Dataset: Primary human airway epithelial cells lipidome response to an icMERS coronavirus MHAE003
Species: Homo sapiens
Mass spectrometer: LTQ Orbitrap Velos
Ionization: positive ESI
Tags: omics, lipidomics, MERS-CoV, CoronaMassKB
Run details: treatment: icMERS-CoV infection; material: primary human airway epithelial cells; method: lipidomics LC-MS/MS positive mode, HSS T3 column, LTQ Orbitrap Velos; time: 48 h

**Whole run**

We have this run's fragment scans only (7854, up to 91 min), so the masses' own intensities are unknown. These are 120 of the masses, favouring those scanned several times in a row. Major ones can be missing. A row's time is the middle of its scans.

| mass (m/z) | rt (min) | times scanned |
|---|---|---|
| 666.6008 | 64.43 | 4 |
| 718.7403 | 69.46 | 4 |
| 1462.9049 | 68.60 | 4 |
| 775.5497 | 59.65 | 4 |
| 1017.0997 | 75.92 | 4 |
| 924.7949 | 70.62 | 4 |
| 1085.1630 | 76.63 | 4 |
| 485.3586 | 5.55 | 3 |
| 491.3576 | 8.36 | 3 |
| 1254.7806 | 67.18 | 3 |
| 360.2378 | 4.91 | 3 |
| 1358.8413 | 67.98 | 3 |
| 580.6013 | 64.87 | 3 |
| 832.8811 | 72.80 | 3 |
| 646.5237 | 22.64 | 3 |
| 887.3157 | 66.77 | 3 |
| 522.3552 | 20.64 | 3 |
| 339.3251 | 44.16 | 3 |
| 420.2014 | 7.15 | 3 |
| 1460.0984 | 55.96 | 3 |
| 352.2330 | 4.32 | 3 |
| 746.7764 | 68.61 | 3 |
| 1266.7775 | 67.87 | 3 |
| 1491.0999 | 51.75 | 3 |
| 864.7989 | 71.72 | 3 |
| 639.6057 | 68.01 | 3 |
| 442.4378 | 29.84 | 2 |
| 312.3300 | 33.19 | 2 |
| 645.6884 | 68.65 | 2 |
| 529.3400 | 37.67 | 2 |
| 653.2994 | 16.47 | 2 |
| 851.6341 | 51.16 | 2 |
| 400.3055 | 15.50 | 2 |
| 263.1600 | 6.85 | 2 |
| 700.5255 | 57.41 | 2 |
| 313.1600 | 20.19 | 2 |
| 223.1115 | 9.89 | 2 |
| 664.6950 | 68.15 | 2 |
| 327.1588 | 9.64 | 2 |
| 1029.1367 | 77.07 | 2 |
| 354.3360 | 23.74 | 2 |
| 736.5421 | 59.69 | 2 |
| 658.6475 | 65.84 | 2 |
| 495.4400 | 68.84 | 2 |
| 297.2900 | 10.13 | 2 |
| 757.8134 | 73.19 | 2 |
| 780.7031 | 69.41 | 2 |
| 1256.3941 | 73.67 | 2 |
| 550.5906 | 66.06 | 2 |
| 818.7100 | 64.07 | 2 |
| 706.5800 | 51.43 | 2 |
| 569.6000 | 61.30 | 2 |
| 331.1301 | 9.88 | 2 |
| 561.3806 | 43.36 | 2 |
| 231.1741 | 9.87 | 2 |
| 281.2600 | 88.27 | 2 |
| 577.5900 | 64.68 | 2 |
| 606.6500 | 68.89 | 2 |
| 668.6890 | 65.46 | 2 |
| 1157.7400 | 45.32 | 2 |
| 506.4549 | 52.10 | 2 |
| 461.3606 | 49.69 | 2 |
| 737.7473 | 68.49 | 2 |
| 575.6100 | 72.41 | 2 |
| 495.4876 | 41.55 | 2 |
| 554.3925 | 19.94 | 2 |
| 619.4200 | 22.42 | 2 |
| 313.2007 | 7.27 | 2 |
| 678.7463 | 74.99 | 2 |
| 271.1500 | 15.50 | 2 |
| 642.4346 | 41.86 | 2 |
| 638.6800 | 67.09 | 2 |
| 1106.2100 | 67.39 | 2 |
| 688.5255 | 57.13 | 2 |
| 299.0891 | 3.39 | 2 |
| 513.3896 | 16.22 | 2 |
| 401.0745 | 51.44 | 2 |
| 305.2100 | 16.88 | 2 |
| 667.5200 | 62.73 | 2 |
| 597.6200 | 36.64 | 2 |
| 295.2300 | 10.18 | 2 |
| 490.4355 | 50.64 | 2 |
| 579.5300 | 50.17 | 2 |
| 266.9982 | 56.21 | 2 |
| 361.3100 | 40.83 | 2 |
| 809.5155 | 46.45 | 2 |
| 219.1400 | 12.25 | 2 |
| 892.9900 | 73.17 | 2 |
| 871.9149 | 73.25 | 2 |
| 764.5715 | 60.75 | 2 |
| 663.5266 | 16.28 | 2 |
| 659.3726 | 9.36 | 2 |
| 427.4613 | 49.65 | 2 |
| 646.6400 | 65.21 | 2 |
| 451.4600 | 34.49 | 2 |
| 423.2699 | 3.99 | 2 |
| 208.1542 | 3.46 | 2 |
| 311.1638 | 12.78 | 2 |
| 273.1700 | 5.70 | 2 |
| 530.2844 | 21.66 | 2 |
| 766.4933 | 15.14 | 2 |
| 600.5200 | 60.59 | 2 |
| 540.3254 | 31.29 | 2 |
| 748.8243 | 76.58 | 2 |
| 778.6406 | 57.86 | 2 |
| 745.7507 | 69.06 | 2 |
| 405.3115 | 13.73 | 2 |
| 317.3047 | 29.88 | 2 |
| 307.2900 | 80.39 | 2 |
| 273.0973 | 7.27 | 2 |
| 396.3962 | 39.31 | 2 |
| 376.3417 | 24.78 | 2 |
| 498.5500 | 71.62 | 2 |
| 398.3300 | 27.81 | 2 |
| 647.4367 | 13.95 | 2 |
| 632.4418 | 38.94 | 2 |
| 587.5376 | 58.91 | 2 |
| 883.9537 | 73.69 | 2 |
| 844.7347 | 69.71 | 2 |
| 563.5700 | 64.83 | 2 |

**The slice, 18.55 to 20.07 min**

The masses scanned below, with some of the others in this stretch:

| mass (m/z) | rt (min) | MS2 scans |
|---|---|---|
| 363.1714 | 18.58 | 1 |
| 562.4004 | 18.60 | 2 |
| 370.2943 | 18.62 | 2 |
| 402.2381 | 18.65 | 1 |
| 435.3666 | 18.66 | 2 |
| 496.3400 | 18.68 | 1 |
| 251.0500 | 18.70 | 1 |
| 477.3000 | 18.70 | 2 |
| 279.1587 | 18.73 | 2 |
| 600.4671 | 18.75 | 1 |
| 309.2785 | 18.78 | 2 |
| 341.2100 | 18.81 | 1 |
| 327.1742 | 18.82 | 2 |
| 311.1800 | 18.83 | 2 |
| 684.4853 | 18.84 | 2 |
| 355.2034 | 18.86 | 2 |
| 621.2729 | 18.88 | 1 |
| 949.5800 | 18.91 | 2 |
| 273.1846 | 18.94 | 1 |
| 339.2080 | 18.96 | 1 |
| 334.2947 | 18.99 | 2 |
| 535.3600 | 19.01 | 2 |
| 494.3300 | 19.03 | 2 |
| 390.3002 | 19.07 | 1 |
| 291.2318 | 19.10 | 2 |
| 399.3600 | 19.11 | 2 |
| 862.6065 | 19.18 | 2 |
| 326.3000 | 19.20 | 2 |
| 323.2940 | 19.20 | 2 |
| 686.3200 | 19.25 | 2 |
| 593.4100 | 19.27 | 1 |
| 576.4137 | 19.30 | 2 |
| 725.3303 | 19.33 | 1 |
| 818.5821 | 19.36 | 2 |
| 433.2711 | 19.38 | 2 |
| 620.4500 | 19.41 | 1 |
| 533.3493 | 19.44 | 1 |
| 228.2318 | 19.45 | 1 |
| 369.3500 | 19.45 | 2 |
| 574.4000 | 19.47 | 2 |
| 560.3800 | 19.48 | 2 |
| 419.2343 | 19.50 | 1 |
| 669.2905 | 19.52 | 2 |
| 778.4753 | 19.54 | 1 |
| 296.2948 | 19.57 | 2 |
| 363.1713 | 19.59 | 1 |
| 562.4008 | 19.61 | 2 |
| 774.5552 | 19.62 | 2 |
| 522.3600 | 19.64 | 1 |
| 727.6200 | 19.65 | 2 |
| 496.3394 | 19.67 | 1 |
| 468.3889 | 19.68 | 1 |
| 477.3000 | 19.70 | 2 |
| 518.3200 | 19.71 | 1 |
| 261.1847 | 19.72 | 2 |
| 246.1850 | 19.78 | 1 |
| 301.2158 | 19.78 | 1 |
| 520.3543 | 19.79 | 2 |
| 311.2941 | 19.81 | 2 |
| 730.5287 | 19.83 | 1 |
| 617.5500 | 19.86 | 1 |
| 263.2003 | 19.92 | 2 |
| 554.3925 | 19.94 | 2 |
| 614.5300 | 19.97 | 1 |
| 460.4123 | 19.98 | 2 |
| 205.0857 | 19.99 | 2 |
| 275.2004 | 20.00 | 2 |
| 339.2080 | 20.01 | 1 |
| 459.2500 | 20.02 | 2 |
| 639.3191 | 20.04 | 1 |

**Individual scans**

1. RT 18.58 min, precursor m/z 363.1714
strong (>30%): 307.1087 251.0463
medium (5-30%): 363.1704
C20H28O4P+; most likely C20H27O4P as [M+H]+. No structure assigned. Confidence 0.72. Likely class: Organic phosphoric acids and derivatives.
Ranked candidates for C20H27O4P [M+H]+: 0.28 bis(4-tert-butylphenyl) hydrogen phosphate, CC(C)(C)c1ccc(OP(=O)(O)Oc2ccc(C(C)(C)C)cc2)cc1; 0.08 bis(2-tert-butylphenyl) hydrogen phosphate, CC(C)(C)c1ccccc1OP(=O)(O)Oc1ccccc1C(C)(C)C; 0.64 none of these
Annotated peaks: 363.1704 C20H28O4P+ precursor; 307.1087 C16H20O4P+ (C4H8 lost); 251.0463 C12H12O4P+

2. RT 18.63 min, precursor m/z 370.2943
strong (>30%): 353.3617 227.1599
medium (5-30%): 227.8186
Ion formula C21H40NO4+; adduct and structure open. This scan alone may not settle the call. Much of the strong signal is not assigned to this ion.

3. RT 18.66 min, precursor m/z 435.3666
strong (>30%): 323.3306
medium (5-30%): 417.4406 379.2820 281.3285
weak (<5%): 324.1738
Tentative formulas, best first: C24H51O6+, score 0.11. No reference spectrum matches.

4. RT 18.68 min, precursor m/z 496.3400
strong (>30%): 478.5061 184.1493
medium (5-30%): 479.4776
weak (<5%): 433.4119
Ion formula probably C24H51NO7P+. This scan alone may not settle the call. Much of the strong signal is not assigned to this ion.

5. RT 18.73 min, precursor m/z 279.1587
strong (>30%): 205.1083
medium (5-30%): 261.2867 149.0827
Ion formula C16H23O4+; adduct and structure open. This scan alone may not settle the call. Much of the strong signal is not assigned to this ion.

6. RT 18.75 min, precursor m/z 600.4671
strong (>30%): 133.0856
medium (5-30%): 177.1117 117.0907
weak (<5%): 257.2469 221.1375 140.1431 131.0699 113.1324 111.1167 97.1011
[M+NH4]+ of C30H62O10; probably Polidocanol, CCCCCCCCCCCCOCCOCCOCCOCCOCCOCCOCCOCCOCCO or a near isomer. Confidence 0.90. Likely class: Organooxygen compounds.
Annotated peaks: 257.2469 C16H33O2+; 177.1117 C8H17O4+; 133.0856 C6H13O3+; 117.0907 C6H13O2+; 111.1167 C8H15+; 97.1011 C7H13+

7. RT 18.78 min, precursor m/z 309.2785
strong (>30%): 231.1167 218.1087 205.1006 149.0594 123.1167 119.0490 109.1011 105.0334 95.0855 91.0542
Ion formula C20H37O2+; adduct and structure open. May be an in-source fragment. Confidence 0.92.
Annotated peaks: 123.1167 C9H15+; 109.1011 C8H13+; 95.0855 C7H11+; 91.0542 C7H7+

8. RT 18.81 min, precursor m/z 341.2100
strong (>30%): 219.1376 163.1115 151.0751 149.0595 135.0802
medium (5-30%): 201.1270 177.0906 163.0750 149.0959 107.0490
Ion formula C22H29O3+; adduct and structure open. Confidence 1.00.
Annotated peaks: 219.1376 C14H19O2+; 201.1270 C14H17O+; 177.0906 C11H13O2+; 163.1115 C11H15O+; 163.0750 C10H11O2+; 151.0751 C9H11O2+; 149.0959 C10H13O+; 149.0595 C9H9O2+; 135.0802 C9H11O+; 107.0490 C7H7O+

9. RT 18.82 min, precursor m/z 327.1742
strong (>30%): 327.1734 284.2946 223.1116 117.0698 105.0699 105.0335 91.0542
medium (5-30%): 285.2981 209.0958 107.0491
By mass alone: 117.0698 C9H9+, 105.0699 C8H9+, 91.0542 C7H7+. Possible markers: 91.0542 (benzyl or tropylium). No confident formula. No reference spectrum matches.

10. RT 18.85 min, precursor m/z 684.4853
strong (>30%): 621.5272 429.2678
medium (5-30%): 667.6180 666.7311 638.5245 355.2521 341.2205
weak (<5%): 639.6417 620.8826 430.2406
Likely siloxane background ion. This scan alone may not settle the call. Confidence 0.93.

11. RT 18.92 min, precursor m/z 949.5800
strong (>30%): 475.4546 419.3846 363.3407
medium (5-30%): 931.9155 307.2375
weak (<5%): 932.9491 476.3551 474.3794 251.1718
Ion formula probably C56H87O8P2+. This scan alone may not settle the call. Confidence 0.74.
Ranked candidates for C28H43O4P [2M+H]+: 0.29 bis(2,4-ditert-butylphenyl) hydrogen phosphate, CC(C)(C)c1ccc(OP(=O)(O)Oc2ccc(C(C)(C)C)cc2C(C)(C)C)c(C(C)(C)C)c1; 0.03 bis(2,6-ditert-butylphenyl) hydrogen phosphate, CC(C)(C)c1cccc(C(C)(C)C)c1OP(=O)(O)Oc1c(C(C)(C)C)cccc1C(C)(C)C; 0.68 none of these
Annotated peaks: 307.2375 C16H36O3P+

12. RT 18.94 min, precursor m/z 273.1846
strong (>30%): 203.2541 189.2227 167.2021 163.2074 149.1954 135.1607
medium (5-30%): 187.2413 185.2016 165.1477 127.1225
Ion formula C18H25O2+; adduct and structure open. This scan alone may not settle the call. Much of the strong signal is not assigned to this ion.

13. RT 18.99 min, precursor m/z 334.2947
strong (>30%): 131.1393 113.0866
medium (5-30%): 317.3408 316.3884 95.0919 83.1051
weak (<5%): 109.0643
Ion formula probably C18H40NO4+. Much of the strong signal is not assigned to this ion.

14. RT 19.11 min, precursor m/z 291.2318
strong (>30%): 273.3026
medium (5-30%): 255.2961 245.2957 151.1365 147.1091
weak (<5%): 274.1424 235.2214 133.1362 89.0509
Ion formula C19H31O2+; adduct and structure open. This scan alone may not settle the call. Much of the strong signal is not assigned to this ion.

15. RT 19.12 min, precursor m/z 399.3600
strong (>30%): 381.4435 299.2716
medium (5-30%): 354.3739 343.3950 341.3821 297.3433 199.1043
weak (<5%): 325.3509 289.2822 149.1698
Ion formula probably C28H47O+.

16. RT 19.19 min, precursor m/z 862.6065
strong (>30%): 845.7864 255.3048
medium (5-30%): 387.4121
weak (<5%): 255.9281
Ion formula probably C42H88NO16+. This scan alone may not settle the call. Much of the strong signal is not assigned to this ion.

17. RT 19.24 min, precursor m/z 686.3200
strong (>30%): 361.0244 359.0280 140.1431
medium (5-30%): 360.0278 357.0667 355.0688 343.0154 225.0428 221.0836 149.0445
By mass alone: 140.1431 C9H18N+. No confident formula. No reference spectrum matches.

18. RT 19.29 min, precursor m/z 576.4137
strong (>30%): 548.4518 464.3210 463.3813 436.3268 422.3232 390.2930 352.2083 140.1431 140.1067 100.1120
By mass alone: 140.1431 C9H18N+, 100.1120 C6H14N+. No confident formula. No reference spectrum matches.

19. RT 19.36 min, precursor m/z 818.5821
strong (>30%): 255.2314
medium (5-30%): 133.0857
[M+NH4]+ of C40H80O15; probably CCCCCCCCCCCCCC(=O)OCCOCCOCCOCCOCCOCCOCCOCCOCCOCCOCCOCCOCCO or a near isomer. Confidence 0.77.
Annotated peaks: 255.2314 C16H31O2+; 133.0857 C6H13O3+

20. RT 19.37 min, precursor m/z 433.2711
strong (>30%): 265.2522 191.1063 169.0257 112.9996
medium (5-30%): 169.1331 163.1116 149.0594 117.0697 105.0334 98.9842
By mass alone: 117.0697 C9H9+. No confident formula. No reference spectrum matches.

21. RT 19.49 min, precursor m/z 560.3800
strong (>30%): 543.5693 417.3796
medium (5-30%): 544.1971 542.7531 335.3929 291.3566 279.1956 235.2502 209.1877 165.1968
Ion formula probably C29H54NO9+. This scan alone may not settle the call. Much of the strong signal is not assigned to this ion.

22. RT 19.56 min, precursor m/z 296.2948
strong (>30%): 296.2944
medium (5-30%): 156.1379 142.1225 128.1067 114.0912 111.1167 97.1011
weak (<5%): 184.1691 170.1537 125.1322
C19H38NO+; most likely C19H37NO as [M+H]+. No structure assigned. Confidence 0.93.
Annotated peaks: 296.2944 C19H38NO+ precursor; 184.1691 C11H22NO+; 170.1537 C10H20NO+; 156.1379 C9H18NO+; 142.1225 C8H16NO+; 128.1067 C7H14NO+; 125.1322 C9H17+; 114.0912 C6H12NO+; 111.1167 C8H15+; 97.1011 C7H13+

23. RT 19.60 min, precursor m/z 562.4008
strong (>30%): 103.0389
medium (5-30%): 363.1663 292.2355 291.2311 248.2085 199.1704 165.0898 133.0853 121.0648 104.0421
By mass alone: 121.0648 C8H9O+, 103.0389 C4H7O3+. No confident formula. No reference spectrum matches.

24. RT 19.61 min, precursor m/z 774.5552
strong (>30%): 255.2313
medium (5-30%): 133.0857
Tentatively CCCCCCCCCCCCCC(=O)OCCOCCOCCOCCOCCOCCOCCOCCOCCOCCOCCOCCO or a related isomer (C38H76O14, [M+NH4]+). Confidence 0.51.
Annotated peaks: 255.2313 C16H31O2+; 133.0857 C6H13O3+

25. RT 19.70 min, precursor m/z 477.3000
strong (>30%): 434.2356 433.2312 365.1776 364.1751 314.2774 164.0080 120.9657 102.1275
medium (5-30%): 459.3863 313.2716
By mass alone: 102.1275 C6H16N+. No confident formula. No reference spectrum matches.

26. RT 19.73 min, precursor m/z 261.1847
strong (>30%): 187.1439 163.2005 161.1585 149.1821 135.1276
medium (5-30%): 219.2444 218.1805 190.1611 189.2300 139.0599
Ion formula C17H25O2+; adduct and structure open. This scan alone may not settle the call. Much of the strong signal is not assigned to this ion.

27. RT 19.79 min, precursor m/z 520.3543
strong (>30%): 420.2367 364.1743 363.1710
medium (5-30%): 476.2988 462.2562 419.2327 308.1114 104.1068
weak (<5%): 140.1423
Ion formula probably C30H51NO4P+. This scan alone may not settle the call. Much of the strong signal is not assigned to this ion.

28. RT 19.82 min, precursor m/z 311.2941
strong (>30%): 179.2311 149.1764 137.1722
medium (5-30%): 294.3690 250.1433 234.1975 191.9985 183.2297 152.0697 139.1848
Ion formula probably C20H39O2+. Much of the strong signal is not assigned to this ion.

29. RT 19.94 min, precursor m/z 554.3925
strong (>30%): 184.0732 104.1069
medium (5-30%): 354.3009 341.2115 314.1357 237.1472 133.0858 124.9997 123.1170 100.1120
By mass alone: 123.1170 C9H15+, 104.1069 C5H14NO+, 100.1120 C6H14N+. Possible markers: 104.1069 (choline). No confident formula. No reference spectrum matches.

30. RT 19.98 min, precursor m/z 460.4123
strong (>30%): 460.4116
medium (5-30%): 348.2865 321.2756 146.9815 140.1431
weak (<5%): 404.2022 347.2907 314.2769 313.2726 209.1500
Ion formula probably C30H54NO2+. This scan alone may not settle the call.

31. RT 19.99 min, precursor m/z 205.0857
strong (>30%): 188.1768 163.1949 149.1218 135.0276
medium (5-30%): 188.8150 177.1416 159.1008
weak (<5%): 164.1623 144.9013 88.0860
Ion formula C12H13O3+; adduct and structure open. This scan alone may not settle the call. Much of the strong signal is not assigned to this ion.

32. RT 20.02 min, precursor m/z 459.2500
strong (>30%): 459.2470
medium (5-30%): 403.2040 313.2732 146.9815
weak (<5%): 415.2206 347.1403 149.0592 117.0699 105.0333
Tentatively C=COP(=O)(O)OCC(O)COC(=O)CCCCCCCCCCCCCCC or a related isomer (C21H41O7P, [M+Na]+). Confidence 0.50.
Ranked candidates for C21H41O7P [M+Na]+: 0.25 C=COP(=O)(O)OCC(O)COC(=O)CCCCCCCCCCCCCCC; 0.10 CCCCCCCCCCCCCCCC(=O)OCC(O)COP1(=O)OCCO1 (in silico); 0.65 none of these
Annotated peaks: 459.2470 C21H41NaO7P+ precursor; 415.2206 C19H37NaO6P+ (C2H4O lost); 313.2732 C19H37O3+; 149.0592 C9H9O2+; 146.9815 C2H5NaO4P+; 117.0699 C9H9+; 105.0333 C7H5O+

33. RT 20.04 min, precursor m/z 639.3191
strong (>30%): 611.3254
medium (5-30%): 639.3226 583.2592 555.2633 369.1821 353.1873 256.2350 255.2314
Neutral losses: CO to 611.3254, C4H8 to 583.2592. No confident formula. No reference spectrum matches.

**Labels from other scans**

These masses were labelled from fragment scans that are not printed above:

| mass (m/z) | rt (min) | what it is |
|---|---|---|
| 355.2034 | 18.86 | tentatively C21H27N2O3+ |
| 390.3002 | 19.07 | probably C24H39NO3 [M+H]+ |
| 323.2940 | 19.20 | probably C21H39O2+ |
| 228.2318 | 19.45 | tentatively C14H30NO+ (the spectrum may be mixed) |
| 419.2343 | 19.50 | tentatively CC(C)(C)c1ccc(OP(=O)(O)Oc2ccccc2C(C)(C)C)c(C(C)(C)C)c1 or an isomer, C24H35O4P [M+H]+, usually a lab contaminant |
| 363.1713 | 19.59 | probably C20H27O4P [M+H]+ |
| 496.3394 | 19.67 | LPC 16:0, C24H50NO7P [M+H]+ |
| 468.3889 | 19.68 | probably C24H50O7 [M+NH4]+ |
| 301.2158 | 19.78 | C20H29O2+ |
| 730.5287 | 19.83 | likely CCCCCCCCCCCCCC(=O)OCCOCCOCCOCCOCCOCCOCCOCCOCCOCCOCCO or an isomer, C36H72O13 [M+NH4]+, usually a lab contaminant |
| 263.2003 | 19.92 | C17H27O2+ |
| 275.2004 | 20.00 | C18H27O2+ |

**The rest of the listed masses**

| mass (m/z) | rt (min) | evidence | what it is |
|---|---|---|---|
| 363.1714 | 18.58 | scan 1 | probably C20H27O4P [M+H]+ |
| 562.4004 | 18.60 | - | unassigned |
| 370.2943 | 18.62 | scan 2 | probably C21H40NO4+ (the spectrum may be mixed) |
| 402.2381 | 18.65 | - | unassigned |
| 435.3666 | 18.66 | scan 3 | unassigned |
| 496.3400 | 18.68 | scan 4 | tentatively C24H51NO7P+ (the spectrum may be mixed) |
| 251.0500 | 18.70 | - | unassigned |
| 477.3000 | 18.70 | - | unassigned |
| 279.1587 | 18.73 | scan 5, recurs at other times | probably C16H23O4+ (the spectrum may be mixed) (perhaps background, or a peak's tail) |
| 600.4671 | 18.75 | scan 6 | likely Polidocanol or an isomer, C30H62O10 [M+NH4]+, usually a lab contaminant |
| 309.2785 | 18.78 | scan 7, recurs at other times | C20H37O2+ (perhaps background, or a peak's tail) |
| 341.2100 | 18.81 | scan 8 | C22H29O3+ |
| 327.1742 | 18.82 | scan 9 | unassigned |
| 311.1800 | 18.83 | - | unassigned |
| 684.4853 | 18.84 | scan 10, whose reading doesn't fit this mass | unassigned |
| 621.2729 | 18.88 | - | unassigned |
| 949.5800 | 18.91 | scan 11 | tentatively C56H87O8P2+ |
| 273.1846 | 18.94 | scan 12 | probably C18H25O2+ (the spectrum may be mixed) |
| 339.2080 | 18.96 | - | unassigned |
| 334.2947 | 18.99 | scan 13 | tentatively C18H40NO4+ (the spectrum may be mixed) |
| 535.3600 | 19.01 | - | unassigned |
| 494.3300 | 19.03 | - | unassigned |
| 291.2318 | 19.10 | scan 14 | probably C19H31O2+ (the spectrum may be mixed) |
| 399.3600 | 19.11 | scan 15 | tentatively C28H47O+ |
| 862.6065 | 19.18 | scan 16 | tentatively C42H88NO16+ (the spectrum may be mixed) |
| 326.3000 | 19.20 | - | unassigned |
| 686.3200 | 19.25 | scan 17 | unassigned |
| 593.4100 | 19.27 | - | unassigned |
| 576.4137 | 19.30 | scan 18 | unassigned |
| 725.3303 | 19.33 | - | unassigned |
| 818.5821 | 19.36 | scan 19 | likely CCCCCCCCCCCCCC(=O)OCCOCCOCCOCCOCCOCCOCCOCCOCCOCCOCCOCCOCCO or an isomer, C40H80O15 [M+NH4]+, usually a lab contaminant |
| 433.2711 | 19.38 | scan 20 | unassigned |
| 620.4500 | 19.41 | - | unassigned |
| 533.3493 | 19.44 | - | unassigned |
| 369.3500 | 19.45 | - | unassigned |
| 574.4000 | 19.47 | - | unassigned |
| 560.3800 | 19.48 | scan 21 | tentatively C29H54NO9+ (the spectrum may be mixed) |
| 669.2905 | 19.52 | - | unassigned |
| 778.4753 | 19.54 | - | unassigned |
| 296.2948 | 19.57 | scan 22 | probably C19H37NO [M+H]+ |
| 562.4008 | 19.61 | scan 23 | unassigned |
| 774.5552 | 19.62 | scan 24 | tentatively CCCCCCCCCCCCCC(=O)OCCOCCOCCOCCOCCOCCOCCOCCOCCOCCOCCOCCO or an isomer, C38H76O14 [M+NH4]+, usually a lab contaminant |
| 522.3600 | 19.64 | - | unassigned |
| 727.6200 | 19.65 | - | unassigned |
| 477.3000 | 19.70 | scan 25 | unassigned |
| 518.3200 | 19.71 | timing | probably [M+Na]+ of the molecule that gives 496.3394 (LPC 16:0) |
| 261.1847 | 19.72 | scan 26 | probably C17H25O2+ (the spectrum may be mixed) |
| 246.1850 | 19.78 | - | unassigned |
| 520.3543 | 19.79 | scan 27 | tentatively C30H51NO4P+ (the spectrum may be mixed) |
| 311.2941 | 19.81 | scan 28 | tentatively C20H39O2+ (the spectrum may be mixed) |
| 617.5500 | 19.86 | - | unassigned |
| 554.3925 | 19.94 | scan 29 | unassigned |
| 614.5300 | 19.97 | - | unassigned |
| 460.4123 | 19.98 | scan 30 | tentatively C30H54NO2+ |
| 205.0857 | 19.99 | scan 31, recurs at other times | probably C12H13O3+ (the spectrum may be mixed) (perhaps background, or a peak's tail) |
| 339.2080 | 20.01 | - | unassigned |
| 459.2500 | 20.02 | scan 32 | tentatively C=COP(=O)(O)OCC(O)COC(=O)CCCCCCCCCCCCCCC or an isomer, C21H41O7P [M+Na]+ |
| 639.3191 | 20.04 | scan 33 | unassigned |

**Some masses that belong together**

- At 19.67 min, 2 masses probably come from one molecule, LPC 16:0 (C24H50NO7P): 496.3394 [M+H]+ and 518.3200 [M+Na]+.